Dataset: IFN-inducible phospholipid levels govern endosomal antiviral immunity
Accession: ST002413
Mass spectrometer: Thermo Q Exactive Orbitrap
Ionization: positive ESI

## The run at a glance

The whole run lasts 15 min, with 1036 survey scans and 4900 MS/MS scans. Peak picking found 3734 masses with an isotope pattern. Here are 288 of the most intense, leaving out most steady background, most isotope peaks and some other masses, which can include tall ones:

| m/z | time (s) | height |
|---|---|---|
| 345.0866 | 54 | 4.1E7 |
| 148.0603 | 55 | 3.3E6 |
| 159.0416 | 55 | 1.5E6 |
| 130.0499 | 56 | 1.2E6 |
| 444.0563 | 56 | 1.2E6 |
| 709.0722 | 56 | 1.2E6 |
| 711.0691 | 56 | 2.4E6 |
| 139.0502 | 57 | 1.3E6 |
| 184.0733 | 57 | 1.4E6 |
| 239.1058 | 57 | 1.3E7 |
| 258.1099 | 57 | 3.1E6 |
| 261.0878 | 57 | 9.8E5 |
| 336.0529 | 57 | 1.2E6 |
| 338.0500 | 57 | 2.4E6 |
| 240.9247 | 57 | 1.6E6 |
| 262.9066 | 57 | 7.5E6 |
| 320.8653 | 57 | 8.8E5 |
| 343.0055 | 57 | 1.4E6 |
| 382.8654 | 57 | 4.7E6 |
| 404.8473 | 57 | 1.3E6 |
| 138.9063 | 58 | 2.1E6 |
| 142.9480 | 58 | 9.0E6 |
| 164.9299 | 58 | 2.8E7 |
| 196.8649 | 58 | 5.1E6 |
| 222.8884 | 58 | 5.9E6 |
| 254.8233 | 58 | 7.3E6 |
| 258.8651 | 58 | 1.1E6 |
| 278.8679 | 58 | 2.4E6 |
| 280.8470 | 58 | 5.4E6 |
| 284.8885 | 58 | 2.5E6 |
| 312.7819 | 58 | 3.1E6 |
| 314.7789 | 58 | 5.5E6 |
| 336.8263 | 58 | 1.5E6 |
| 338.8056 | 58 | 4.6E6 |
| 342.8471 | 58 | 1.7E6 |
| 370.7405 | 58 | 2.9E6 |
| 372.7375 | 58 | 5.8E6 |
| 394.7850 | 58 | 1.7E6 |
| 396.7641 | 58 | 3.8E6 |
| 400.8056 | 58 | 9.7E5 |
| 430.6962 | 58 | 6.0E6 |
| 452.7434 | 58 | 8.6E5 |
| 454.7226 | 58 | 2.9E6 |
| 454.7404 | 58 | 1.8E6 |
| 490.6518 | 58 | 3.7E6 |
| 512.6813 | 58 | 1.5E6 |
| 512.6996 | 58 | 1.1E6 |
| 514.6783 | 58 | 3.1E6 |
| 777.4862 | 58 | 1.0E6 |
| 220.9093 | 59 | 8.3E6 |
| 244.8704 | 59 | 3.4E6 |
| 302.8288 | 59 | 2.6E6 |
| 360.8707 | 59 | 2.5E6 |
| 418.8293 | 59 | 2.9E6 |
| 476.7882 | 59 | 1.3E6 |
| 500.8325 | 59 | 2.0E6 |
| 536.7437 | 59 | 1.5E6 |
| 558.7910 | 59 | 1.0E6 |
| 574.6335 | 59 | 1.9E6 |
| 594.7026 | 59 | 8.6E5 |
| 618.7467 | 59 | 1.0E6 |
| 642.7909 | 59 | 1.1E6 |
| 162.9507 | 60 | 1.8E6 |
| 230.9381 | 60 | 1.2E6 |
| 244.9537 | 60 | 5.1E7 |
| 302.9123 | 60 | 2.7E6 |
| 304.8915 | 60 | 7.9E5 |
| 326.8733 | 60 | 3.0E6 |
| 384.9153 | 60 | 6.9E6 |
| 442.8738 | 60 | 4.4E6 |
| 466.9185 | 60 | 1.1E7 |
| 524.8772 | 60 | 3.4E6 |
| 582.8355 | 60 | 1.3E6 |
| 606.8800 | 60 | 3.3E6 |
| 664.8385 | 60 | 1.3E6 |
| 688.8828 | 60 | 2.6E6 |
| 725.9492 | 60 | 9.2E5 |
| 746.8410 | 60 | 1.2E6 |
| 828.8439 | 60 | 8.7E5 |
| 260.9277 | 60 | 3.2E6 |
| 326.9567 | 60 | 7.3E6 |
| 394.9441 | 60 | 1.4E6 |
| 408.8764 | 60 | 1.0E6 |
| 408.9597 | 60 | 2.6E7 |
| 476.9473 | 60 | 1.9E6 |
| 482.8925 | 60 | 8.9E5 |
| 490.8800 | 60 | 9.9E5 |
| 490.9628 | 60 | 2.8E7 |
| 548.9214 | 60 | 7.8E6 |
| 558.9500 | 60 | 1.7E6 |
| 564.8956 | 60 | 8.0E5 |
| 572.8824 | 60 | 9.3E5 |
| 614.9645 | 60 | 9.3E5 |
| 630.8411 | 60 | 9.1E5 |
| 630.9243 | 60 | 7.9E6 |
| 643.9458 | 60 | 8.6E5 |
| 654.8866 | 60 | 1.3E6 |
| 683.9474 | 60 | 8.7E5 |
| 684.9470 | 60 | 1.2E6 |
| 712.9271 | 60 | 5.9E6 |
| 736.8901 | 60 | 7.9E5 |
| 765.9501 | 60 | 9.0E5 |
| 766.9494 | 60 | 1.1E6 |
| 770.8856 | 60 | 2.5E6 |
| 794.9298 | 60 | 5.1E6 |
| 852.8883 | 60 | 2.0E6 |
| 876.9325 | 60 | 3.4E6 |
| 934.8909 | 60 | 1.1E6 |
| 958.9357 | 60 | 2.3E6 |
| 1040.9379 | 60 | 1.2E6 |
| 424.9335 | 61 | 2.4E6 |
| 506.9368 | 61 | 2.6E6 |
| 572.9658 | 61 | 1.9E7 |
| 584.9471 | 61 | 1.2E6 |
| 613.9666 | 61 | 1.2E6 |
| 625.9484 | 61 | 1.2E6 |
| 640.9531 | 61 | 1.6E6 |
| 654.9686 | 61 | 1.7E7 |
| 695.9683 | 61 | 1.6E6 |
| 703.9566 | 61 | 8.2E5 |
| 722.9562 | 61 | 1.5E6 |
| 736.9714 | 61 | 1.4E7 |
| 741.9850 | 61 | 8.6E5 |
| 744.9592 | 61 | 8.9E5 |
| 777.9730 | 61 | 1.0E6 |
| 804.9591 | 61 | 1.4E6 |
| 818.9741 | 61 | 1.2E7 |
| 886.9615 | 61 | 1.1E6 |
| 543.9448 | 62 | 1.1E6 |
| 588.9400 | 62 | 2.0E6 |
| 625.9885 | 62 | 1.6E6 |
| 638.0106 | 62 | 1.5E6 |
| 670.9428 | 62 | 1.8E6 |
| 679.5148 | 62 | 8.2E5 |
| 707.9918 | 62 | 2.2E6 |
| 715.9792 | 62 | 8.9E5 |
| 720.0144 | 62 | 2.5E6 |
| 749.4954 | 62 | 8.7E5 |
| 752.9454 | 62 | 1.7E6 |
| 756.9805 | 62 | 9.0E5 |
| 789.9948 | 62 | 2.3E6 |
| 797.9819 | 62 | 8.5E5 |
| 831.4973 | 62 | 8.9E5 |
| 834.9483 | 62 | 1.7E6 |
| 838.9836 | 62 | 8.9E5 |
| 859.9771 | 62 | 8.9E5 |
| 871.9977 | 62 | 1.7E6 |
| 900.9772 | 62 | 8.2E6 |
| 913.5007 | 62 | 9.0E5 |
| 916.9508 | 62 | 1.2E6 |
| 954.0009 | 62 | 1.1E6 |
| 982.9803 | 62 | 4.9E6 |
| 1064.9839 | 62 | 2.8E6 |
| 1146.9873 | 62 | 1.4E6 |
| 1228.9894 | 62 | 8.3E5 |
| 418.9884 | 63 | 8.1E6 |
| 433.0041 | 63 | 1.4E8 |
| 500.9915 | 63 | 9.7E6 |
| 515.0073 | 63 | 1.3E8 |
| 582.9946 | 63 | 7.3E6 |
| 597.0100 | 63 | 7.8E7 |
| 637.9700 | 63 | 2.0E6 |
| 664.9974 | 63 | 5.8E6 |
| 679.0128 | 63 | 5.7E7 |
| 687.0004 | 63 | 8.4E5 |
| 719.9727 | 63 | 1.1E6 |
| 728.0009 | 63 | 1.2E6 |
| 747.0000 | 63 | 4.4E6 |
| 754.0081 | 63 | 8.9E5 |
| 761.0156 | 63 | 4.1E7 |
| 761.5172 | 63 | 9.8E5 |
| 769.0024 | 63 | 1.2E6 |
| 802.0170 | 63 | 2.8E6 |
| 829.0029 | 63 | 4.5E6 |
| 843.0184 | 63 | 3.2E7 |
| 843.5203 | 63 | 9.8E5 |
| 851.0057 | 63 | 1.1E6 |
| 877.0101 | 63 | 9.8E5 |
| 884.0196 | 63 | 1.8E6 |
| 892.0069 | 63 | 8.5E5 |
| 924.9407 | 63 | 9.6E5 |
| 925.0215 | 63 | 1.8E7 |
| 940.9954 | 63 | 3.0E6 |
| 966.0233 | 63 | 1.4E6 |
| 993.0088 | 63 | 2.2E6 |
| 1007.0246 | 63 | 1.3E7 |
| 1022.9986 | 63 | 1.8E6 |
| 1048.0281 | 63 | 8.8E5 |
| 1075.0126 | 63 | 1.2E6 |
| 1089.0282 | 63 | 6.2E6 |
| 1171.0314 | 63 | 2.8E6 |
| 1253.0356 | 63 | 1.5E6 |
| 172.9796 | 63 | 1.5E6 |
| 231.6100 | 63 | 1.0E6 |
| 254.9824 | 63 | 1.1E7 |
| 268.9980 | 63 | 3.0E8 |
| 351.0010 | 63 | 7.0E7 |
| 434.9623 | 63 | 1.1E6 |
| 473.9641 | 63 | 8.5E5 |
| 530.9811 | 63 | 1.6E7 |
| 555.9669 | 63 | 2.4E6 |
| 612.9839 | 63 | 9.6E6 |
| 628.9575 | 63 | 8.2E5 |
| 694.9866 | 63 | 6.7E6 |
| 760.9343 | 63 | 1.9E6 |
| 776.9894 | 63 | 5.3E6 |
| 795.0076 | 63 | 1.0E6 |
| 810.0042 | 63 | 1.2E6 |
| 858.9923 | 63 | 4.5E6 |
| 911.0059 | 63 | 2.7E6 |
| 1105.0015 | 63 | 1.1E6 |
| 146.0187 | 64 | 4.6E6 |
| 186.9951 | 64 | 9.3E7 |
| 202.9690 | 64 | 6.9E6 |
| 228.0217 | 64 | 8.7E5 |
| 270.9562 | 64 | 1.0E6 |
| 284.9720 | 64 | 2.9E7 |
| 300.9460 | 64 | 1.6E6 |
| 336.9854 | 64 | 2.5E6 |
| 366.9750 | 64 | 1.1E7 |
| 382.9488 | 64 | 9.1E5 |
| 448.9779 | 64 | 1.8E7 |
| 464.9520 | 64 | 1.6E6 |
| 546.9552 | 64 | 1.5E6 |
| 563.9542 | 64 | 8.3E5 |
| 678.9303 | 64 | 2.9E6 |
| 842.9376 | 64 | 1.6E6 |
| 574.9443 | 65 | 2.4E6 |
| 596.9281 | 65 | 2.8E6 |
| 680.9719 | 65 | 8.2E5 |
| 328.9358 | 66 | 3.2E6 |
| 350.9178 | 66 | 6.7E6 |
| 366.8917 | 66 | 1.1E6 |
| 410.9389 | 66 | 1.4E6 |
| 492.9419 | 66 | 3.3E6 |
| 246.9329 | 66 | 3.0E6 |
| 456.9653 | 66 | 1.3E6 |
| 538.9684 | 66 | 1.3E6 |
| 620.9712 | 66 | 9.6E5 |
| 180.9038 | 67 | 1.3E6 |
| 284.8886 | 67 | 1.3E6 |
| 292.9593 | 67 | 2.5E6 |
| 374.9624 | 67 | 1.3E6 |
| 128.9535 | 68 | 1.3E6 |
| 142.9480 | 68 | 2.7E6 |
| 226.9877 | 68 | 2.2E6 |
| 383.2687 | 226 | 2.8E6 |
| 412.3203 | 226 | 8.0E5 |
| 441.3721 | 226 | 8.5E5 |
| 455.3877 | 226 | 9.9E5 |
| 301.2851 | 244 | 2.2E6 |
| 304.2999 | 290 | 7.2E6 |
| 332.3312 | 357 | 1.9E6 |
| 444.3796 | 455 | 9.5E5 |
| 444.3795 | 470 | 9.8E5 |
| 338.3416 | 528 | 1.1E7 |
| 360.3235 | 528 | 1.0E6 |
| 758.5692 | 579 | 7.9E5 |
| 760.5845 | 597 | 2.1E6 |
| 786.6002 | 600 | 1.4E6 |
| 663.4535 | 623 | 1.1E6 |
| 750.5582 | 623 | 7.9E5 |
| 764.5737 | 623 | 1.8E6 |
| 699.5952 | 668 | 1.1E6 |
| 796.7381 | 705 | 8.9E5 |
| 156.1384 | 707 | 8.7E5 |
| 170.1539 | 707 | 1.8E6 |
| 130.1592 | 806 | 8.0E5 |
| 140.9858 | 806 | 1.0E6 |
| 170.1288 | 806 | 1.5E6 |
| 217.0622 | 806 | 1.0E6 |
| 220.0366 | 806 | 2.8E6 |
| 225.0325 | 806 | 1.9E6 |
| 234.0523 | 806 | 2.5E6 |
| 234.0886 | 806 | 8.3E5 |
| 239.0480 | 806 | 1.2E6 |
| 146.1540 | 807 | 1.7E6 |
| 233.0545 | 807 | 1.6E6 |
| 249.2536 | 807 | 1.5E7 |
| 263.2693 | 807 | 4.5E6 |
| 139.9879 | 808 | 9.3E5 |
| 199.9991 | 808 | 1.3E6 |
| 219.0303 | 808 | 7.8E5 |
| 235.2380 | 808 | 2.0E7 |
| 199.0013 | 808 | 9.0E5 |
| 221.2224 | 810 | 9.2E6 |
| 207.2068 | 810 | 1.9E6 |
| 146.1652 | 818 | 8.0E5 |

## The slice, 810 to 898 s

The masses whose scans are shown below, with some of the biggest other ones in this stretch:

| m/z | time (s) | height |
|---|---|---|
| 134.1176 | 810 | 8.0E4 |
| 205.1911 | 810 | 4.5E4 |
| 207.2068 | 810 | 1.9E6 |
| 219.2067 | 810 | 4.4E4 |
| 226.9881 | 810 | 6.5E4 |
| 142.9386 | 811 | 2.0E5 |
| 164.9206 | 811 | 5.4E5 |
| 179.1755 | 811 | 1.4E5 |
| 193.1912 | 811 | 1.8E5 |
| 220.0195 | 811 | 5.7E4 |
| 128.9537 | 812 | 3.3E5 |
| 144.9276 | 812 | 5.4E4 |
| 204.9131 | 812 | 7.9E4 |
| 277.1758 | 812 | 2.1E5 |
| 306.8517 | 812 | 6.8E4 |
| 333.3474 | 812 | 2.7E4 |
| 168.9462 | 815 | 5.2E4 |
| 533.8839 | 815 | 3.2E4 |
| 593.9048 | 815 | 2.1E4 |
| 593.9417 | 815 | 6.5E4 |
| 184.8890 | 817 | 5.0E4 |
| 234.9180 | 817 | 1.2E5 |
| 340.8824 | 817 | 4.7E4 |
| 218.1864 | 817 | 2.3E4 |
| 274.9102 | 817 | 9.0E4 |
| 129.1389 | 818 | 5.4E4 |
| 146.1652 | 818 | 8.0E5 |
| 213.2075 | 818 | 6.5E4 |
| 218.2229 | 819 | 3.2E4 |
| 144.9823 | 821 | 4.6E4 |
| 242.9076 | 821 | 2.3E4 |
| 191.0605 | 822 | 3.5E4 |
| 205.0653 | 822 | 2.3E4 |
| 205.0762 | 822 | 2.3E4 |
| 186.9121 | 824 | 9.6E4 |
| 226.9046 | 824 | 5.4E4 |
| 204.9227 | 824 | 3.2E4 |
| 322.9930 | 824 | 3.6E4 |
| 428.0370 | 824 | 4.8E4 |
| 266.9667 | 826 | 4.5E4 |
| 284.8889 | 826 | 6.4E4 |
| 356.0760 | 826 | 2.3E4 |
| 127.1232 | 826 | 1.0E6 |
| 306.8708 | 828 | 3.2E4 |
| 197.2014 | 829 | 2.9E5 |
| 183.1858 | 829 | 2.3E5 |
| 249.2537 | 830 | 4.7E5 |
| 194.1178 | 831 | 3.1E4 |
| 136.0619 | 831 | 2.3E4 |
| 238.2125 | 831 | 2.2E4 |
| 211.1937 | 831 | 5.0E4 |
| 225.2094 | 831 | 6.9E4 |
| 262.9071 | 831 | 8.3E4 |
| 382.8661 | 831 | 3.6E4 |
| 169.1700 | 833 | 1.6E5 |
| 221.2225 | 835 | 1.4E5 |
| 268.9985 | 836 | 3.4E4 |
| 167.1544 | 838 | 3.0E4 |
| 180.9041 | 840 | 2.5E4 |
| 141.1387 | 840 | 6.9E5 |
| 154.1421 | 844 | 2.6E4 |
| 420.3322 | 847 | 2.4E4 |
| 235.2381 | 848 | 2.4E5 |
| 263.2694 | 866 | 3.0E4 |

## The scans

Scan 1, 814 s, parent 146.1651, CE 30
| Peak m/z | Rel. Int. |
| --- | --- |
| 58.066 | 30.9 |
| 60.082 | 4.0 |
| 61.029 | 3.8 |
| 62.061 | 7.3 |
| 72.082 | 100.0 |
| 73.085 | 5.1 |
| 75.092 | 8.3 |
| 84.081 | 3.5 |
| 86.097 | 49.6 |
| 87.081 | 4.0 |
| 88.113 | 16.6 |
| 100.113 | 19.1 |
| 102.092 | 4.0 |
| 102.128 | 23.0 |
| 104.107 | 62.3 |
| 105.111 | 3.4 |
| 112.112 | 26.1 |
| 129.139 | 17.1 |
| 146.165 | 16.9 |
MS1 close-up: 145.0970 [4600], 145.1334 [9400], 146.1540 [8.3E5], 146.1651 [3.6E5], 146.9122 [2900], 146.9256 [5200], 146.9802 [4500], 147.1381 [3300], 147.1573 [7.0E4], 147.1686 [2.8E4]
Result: Likely formula C7H19N3 ([M+H]+, ion C7H20N3+). Estimated probability 0.97. Class: Organonitrogen compounds.
Peaks: 58.066 C3H8N+ (C4H12N2 lost); 60.082 C3H10N+ (C4H10N2 lost); 72.082 C4H10N+ (C3H10N2 lost); 75.092 C3H11N2+ (C4H9N lost); 86.097 C5H12N+ (C2H8N2 lost); 88.113 C5H14N+ (C2H6N2 lost); 100.113 C6H14N+ (CH6N2 lost); 102.128 C6H16N+ (CH4N2 lost); 129.139 C7H17N2+ (NH3 lost); 146.165 C7H20N3+ (precursor)
Structure candidates for C7H19N3 [M+H]+, most likely first: 49% spermidine, NCCCCNCCCN; 51% other

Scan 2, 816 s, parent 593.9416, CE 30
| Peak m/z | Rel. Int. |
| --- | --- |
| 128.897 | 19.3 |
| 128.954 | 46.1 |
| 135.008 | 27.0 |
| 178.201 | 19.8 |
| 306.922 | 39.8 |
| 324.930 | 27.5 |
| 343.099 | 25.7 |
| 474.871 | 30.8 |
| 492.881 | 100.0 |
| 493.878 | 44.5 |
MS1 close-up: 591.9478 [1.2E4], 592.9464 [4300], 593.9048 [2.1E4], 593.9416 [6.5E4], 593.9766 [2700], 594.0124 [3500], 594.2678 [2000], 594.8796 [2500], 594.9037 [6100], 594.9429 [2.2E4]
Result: Likely inorganic or metal-containing ion. Estimated probability 0.65.

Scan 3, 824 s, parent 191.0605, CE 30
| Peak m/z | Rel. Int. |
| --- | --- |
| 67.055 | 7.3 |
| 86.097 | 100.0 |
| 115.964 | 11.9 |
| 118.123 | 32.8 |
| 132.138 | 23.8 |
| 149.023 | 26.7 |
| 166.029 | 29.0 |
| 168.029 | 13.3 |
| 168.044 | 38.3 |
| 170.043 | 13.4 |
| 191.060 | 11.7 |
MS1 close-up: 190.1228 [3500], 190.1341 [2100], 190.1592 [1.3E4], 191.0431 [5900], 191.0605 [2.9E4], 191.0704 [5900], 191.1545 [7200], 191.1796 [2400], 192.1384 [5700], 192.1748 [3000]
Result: Small ions: 86.097 C5H12N+. Possible markers: 86.097 (leucine or isoleucine immonium). No formula scored well. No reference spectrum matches.

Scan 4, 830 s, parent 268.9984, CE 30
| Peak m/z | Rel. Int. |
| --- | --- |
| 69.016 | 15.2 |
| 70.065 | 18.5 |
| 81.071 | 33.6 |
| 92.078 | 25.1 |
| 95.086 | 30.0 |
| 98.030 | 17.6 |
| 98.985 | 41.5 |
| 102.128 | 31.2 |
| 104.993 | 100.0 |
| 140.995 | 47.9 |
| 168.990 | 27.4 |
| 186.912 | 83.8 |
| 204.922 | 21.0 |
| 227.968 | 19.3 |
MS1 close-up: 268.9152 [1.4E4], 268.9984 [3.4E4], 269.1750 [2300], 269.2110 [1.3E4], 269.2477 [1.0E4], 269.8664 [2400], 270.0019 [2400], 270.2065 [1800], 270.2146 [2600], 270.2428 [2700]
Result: No formula scored well. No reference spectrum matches. The spectrum may be mixed.

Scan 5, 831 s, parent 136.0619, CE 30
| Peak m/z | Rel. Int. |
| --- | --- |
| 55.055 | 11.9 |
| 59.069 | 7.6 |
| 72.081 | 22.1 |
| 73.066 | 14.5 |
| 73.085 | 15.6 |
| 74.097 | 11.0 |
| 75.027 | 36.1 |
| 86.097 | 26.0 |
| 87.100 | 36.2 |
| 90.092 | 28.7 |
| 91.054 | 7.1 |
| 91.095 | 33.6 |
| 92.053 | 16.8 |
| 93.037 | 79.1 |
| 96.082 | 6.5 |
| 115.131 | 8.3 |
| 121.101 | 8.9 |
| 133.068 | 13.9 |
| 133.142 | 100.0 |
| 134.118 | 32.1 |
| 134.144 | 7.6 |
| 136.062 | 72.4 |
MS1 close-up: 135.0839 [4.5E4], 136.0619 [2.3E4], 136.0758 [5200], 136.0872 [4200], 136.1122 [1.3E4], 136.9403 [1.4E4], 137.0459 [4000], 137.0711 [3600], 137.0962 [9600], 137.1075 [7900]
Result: Small ions: 91.054 C7H7+, 73.066 C4H9O+. No formula scored well. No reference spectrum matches. The spectrum may be mixed.

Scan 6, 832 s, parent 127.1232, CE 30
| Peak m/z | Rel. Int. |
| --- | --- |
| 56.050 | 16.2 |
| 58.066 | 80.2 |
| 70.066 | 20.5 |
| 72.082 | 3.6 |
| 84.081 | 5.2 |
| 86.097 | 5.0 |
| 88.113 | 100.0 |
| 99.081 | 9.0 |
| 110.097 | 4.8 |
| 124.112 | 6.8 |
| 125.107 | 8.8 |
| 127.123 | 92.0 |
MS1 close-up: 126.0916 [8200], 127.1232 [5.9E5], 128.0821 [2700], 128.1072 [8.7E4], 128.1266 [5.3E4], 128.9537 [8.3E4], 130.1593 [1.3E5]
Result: Likely formula C7H14N2 ([M+H]+, ion C7H15N2+). Estimated probability 0.71.
Peaks: 56.050 C3H6N+ (C4H9N lost); 58.066 C3H8N+ (C4H7N lost); 70.066 C4H8N+ (C3H7N lost); 84.081 C5H10N+ (C2H5N lost); 86.097 C5H12N+ (C2H3N lost); 88.113 C5H14N+ (C2HN lost); 110.097 C7H12N+ (NH3 lost); 127.123 C7H15N2+ (precursor)

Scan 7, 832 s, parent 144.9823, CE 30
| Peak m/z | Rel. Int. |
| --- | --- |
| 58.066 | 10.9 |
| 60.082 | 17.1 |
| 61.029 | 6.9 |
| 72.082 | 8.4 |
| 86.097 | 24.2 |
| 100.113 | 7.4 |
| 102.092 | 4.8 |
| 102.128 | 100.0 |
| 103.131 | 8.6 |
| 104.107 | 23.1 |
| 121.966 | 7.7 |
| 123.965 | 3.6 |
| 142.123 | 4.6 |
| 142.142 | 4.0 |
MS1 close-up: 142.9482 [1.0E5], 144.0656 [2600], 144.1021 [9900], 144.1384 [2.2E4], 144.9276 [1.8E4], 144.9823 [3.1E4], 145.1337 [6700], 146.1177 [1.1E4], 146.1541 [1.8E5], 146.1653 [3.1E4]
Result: No formula scored well. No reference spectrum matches. The spectrum may be mixed.

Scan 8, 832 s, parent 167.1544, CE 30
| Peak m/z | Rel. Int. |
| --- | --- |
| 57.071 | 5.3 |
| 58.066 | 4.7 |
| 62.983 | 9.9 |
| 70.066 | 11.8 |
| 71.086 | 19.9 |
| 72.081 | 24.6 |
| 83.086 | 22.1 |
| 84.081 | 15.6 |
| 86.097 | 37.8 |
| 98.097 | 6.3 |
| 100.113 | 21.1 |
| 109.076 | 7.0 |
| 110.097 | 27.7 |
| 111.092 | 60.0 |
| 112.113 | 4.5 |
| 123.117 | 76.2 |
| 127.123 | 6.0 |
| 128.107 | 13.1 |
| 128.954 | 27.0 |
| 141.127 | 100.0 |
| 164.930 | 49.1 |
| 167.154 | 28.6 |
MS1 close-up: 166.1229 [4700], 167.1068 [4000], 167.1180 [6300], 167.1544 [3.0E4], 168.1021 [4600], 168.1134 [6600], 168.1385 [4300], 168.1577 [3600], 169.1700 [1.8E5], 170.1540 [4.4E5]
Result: Composition C10H19N2+; not identified further. A better scan would help confirm this. Estimated probability 0.91.
Peaks: 57.071 C4H9+ (C6H10N2 lost); 58.066 C3H8N+ (C7H11N lost); 70.066 C4H8N+ (C6H11N lost); 71.086 C5H11+ (C5H8N2 lost); 72.081 C4H10N+ (C6H9N lost); 83.086 C6H11+ (C4H8N2 lost); 84.081 C5H10N+ (C5H9N lost); 86.097 C5H12N+ (C5H7N lost); 98.097 C6H12N+ (C4H7N lost); 100.113 C6H14N+ (C4H5N lost); 109.076 C6H9N2+ (C4H10 lost); 110.097 C7H12N+ (C3H7N lost); 111.092 C6H11N2+ (C4H8 lost); 112.113 C7H14N+ (C3H5N lost); 123.117 C9H15+ (CH4N2 lost); 127.123 C7H15N2+ (C3H4 lost); 167.154 C10H19N2+ (precursor)

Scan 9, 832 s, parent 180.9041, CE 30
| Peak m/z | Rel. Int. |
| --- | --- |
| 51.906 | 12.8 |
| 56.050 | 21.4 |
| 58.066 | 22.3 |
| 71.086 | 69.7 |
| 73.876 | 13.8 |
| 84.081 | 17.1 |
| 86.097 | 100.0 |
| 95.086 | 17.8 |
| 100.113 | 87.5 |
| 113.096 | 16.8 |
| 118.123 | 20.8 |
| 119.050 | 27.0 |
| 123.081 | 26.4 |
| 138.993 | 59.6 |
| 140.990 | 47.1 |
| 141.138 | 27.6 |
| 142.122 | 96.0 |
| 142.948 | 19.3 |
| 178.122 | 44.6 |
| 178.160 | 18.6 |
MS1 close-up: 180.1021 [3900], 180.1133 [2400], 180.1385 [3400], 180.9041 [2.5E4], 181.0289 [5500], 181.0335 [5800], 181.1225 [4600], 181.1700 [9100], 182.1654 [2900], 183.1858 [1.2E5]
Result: No formula scored well. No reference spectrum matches. The spectrum may be mixed.

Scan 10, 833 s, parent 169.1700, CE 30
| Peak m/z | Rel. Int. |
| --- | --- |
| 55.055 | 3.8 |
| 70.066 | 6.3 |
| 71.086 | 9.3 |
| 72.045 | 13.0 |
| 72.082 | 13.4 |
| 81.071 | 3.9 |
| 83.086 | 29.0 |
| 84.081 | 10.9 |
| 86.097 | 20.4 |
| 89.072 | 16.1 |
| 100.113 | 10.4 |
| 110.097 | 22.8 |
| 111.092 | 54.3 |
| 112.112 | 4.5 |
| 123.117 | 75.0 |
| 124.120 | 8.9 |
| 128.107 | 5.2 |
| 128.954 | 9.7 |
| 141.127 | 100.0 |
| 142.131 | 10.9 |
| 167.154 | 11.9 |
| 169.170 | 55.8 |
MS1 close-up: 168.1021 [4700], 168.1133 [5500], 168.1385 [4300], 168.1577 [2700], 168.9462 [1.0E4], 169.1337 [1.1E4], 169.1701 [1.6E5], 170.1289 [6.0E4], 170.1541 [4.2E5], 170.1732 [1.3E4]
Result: Ion formula probably C10H21N2+. Estimated probability 0.56.
Peaks: 70.066 C4H8N+ (C6H13N lost); 71.086 C5H11+ (C5H10N2 lost); 72.082 C4H10N+ (C6H11N lost); 83.086 C6H11+ (C4H10N2 lost); 84.081 C5H10N+ (C5H11N lost); 86.097 C5H12N+ (C5H9N lost); 100.113 C6H14N+ (C4H7N lost); 110.097 C7H12N+ (C3H9N lost); 111.092 C6H11N2+ (C4H10 lost); 112.112 C7H14N+ (C3H7N lost); 123.117 C9H15+ (CH6N2 lost); 169.170 C10H21N2+ (precursor)

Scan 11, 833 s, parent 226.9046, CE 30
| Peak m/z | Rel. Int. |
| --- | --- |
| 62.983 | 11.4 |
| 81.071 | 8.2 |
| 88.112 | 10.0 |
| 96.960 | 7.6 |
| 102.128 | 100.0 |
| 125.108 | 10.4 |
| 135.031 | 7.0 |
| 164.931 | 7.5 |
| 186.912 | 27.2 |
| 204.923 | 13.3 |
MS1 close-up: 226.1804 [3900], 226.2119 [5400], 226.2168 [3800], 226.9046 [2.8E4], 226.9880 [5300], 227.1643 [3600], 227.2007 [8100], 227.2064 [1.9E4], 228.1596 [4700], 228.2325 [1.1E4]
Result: Likely inorganic or metal-containing ion. A better scan would help confirm this. Estimated probability 0.78. The spectrum may be mixed.

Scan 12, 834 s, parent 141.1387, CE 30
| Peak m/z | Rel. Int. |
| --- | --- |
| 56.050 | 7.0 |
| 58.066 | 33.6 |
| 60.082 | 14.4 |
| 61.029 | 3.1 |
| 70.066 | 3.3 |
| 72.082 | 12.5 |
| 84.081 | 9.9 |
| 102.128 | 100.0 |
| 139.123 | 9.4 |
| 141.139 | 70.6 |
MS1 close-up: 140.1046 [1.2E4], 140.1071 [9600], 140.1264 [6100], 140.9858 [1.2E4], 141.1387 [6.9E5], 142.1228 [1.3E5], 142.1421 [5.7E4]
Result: Likely formula C8H16N2 ([M+H]+, ion C8H17N2+). Estimated probability 0.70.
Peaks: 56.050 C3H6N+ (C5H11N lost); 58.066 C3H8N+ (C5H9N lost); 60.082 C3H10N+ (C5H7N lost); 72.082 C4H10N+ (C4H7N lost); 84.081 C5H10N+ (C3H7N lost); 102.128 C6H16N+ (C2HN lost); 141.139 C8H17N2+ (precursor)

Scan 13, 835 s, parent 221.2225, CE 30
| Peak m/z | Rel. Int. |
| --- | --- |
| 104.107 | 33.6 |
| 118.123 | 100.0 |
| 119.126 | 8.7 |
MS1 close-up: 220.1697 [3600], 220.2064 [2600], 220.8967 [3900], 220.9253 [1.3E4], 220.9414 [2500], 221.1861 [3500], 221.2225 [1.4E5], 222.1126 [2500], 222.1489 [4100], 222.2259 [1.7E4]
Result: Small ions: 118.123 C6H16NO+, 104.107 C5H14NO+. Possible markers: 104.107 (choline). No formula scored well. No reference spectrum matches.

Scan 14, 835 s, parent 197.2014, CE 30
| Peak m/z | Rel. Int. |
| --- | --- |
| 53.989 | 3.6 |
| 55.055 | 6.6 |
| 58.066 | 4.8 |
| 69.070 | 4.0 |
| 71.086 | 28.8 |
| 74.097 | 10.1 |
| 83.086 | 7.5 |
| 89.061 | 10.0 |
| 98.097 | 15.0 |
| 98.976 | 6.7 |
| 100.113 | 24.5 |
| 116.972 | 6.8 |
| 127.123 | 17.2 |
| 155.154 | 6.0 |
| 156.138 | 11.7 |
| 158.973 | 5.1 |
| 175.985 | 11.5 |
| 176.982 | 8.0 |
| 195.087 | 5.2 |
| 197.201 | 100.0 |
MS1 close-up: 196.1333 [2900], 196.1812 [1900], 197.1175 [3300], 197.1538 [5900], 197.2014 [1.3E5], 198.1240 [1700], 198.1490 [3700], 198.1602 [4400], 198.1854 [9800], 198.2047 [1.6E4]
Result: Likely formula C12H24N2 ([M+H]+, ion C12H25N2+). Estimated probability 0.76.
Peaks: 55.055 C4H7+ (C8H18N2 lost); 58.066 C3H8N+ (C9H17N lost); 69.070 C5H9+ (C7H16N2 lost); 71.086 C5H11+ (C7H14N2 lost); 74.097 C4H12N+ (C8H13N lost); 83.086 C6H11+ (C6H14N2 lost); 98.097 C6H12N+ (C6H13N lost); 100.113 C6H14N+ (C6H11N lost); 127.123 C7H15N2+ (C5H10 lost); 197.201 C12H25N2+ (precursor)

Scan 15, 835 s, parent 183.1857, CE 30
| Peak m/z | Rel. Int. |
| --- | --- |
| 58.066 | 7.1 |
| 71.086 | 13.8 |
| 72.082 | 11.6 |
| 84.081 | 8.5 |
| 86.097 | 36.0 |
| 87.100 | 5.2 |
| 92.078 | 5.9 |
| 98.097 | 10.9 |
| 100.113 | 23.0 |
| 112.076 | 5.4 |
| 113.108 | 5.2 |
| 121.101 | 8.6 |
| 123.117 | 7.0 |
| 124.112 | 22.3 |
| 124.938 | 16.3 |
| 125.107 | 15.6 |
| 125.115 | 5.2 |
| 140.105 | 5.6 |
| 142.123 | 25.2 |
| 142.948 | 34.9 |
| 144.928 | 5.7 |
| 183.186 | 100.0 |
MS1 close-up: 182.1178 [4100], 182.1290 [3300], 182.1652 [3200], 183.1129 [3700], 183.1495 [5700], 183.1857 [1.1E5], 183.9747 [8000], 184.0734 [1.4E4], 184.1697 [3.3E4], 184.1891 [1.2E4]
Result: Ion formula probably C11H23N2+. Estimated probability 0.84.
Peaks: 58.066 C3H8N+ (C8H15N lost); 71.086 C5H11+ (C6H12N2 lost); 72.082 C4H10N+ (C7H13N lost); 84.081 C5H10N+ (C6H13N lost); 86.097 C5H12N+ (C6H11N lost); 98.097 C6H12N+ (C5H11N lost); 100.113 C6H14N+ (C5H9N lost); 113.108 C6H13N2+ (C5H10 lost); 123.117 C9H15+ (C2H8N2 lost); 124.112 C8H14N+ (C3H9N lost); 125.107 C7H13N2+ (C4H10 lost); 183.186 C11H23N2+ (precursor)

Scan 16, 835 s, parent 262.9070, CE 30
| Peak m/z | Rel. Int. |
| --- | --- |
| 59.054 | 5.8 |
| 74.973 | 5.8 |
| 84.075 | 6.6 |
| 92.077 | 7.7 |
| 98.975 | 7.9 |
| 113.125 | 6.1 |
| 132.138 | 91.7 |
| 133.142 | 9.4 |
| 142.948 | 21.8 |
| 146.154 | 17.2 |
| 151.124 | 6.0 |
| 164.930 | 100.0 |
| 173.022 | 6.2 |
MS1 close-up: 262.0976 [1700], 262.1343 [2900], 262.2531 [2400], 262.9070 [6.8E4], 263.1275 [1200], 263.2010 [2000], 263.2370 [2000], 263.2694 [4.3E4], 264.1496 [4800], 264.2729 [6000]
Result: Neutral losses: H3PO4 to 164.930. No formula scored well. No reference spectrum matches.

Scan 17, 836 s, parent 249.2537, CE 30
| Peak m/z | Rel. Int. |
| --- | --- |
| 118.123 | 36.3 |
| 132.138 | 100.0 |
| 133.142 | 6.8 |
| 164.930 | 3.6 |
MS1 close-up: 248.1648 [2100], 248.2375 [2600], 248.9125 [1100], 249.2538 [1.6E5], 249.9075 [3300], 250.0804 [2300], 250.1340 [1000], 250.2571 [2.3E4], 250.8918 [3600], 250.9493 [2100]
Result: Small ions: 132.138 C7H18NO+, 118.123 C6H16NO+. No formula scored well. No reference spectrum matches.

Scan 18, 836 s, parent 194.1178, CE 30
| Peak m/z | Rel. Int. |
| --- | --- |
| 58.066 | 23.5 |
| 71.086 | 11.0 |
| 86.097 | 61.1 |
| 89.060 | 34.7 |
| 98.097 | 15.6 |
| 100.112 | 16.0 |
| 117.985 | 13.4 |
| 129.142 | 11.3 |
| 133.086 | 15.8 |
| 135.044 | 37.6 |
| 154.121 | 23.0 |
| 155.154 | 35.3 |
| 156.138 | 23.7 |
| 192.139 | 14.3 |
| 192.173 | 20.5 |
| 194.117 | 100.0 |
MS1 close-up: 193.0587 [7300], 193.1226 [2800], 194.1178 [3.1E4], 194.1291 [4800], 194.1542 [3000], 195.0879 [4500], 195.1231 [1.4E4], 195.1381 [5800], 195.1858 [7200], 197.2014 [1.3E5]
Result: Neutral losses: C3H9N to 135.044. Small ions: 100.112 C6H14N+, 98.097 C6H12N+, 89.060 C4H9O2+, 86.097 C5H12N+. Possible markers: 89.060 (polyethylene glycol unit), 86.097 (leucine or isoleucine immonium). No formula scored well. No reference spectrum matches.

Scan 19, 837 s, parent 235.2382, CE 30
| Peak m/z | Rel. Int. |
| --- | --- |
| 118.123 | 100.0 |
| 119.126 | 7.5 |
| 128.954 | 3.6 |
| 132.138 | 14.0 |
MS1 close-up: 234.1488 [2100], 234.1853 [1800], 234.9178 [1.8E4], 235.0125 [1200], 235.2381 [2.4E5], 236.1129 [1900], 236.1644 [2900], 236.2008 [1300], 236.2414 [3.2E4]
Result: Ion formula probably C12H31N2O2+. The call may need more than this one scan. Estimated probability 0.67.
Peaks: 118.123 C6H16NO+ (C6H15NO lost); 132.138 C7H18NO+ (C5H13NO lost)

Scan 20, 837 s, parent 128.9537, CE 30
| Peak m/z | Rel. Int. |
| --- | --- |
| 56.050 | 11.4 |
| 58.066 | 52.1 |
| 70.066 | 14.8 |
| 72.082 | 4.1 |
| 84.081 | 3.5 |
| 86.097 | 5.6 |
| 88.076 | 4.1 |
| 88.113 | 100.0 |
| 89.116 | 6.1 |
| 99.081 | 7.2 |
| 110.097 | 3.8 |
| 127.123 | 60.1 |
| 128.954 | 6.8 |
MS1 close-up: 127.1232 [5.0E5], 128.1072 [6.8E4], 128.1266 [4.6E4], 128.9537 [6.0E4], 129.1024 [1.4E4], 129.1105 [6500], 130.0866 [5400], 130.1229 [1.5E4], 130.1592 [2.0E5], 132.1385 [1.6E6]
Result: No formula scored well. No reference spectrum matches.

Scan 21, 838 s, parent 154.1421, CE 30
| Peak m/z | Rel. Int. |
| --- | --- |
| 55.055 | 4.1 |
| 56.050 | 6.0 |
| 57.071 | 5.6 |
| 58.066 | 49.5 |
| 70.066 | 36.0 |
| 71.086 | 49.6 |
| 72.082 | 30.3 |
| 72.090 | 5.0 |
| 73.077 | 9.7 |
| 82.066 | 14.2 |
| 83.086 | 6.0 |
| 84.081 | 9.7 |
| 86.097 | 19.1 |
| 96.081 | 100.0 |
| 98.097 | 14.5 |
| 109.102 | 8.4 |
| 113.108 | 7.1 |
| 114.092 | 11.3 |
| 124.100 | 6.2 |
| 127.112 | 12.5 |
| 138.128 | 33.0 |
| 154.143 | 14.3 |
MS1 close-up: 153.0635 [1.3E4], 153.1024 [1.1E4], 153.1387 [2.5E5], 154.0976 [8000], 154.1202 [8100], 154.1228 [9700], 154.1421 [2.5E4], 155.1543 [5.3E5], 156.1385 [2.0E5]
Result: Composition C9H17N2+; not identified further. What was isolated is the M+1 isotope of that ion. Estimated probability 0.97. The spectrum may be mixed.

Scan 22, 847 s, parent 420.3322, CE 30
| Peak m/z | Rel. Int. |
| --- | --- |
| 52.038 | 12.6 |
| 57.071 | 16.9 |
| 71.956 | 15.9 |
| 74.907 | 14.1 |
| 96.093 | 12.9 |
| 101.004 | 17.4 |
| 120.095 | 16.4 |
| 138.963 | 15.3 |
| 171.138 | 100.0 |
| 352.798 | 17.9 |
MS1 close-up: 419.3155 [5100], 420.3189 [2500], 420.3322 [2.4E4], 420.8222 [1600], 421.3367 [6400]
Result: Small ions: 171.138 C10H19O2+. Formula candidates: C22H46NO6+ 0.15. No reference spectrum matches.

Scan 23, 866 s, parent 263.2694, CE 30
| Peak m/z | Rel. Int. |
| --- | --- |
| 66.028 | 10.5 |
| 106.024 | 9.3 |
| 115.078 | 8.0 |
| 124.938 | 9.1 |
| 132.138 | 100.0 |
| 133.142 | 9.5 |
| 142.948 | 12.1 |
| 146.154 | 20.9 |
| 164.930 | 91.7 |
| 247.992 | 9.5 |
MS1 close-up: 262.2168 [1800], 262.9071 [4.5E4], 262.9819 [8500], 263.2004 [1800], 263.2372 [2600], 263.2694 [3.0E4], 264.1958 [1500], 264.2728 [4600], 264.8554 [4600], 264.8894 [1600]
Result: Composition C14H35N2O2+; not identified further. Estimated probability 0.91. Class: Organonitrogen compounds. This ion alone may not settle the call.
Peaks: 132.138 C7H18NO+ (C7H17NO lost); 146.154 C8H20NO+ (C6H15NO lost)

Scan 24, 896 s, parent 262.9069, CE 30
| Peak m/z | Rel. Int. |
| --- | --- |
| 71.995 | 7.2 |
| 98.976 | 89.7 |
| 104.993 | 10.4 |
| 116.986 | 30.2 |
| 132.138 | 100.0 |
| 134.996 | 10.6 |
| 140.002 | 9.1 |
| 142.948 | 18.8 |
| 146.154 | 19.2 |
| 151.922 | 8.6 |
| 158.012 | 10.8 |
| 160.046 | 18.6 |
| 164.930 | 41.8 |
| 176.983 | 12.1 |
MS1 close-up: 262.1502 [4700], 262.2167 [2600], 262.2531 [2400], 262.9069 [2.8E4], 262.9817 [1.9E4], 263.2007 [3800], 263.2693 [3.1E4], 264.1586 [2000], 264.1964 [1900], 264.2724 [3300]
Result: Neutral losses: H3PO4 to 164.930. No formula scored well. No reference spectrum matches. The spectrum may be mixed.

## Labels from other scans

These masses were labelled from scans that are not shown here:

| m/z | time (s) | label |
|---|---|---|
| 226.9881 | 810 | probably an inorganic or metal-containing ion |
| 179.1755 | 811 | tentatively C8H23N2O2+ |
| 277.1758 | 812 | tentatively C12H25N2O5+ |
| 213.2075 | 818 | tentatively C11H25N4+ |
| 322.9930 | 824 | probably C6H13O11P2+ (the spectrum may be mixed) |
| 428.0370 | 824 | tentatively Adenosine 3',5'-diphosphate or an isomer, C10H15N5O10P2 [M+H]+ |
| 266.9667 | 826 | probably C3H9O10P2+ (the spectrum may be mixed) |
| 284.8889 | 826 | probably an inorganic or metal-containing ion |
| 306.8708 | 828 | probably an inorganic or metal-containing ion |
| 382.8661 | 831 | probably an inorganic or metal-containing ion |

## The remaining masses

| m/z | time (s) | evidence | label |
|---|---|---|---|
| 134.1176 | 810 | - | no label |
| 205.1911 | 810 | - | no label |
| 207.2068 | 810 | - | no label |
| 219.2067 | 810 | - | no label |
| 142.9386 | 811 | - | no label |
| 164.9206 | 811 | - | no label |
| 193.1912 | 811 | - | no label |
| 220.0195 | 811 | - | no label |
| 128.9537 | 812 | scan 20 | no label |
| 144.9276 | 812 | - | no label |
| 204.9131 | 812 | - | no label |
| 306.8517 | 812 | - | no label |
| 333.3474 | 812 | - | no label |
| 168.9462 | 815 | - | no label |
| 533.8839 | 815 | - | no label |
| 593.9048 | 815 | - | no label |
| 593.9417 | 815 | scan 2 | probably an inorganic or metal-containing ion |
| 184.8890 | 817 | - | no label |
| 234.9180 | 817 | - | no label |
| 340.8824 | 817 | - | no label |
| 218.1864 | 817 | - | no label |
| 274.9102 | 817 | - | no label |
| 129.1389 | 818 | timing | probably [M+H-NH3]+ of the molecule that gives 146.1652 (C7H19N3) |
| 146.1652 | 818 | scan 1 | probably C7H19N3 [M+H]+ |
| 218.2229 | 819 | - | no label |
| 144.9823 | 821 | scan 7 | no label |
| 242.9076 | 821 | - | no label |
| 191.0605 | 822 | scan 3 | no label |
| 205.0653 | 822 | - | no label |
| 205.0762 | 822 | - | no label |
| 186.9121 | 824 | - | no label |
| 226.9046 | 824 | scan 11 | probably an inorganic or metal-containing ion |
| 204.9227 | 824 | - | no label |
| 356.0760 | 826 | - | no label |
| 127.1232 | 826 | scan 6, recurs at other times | probably C7H14N2 [M+H]+ (perhaps background, or a peak's tail) |
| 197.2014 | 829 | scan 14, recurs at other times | probably C12H24N2 [M+H]+ (perhaps background, or a peak's tail) |
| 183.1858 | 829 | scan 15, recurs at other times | tentatively C11H23N2+ (perhaps background, or a peak's tail) |
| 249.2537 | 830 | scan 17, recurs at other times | no label (perhaps background, or a peak's tail) |
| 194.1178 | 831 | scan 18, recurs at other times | no label (perhaps background, or a peak's tail) |
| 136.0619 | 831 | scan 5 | no label |
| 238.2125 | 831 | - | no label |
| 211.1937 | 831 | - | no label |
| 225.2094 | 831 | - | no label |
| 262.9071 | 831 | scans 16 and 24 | no label |
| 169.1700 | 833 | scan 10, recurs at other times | tentatively C10H21N2+ (perhaps background, or a peak's tail) |
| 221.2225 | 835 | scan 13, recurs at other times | no label (perhaps background, or a peak's tail) |
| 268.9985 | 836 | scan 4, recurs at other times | no label (perhaps background, or a peak's tail) |
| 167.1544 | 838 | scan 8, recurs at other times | probably C10H19N2+ (perhaps background, or a peak's tail) |
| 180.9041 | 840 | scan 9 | no label |
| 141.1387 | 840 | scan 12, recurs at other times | probably C8H16N2 [M+H]+ (perhaps background, or a peak's tail) |
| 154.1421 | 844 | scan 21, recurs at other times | perhaps an isotope peak of C9H17N2+ (perhaps background, or a peak's tail) |
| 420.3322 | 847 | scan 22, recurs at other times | no label (perhaps background, or a peak's tail) |
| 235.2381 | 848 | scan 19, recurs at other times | tentatively C12H31N2O2+ (perhaps background, or a peak's tail) |
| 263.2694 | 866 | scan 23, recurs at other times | probably C14H35N2O2+ (perhaps background, or a peak's tail) |

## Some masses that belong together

- At 818 s, 2 masses probably come from one molecule, C7H19N3: 146.1652 [M+H]+ and 129.1389 [M+H-NH3]+.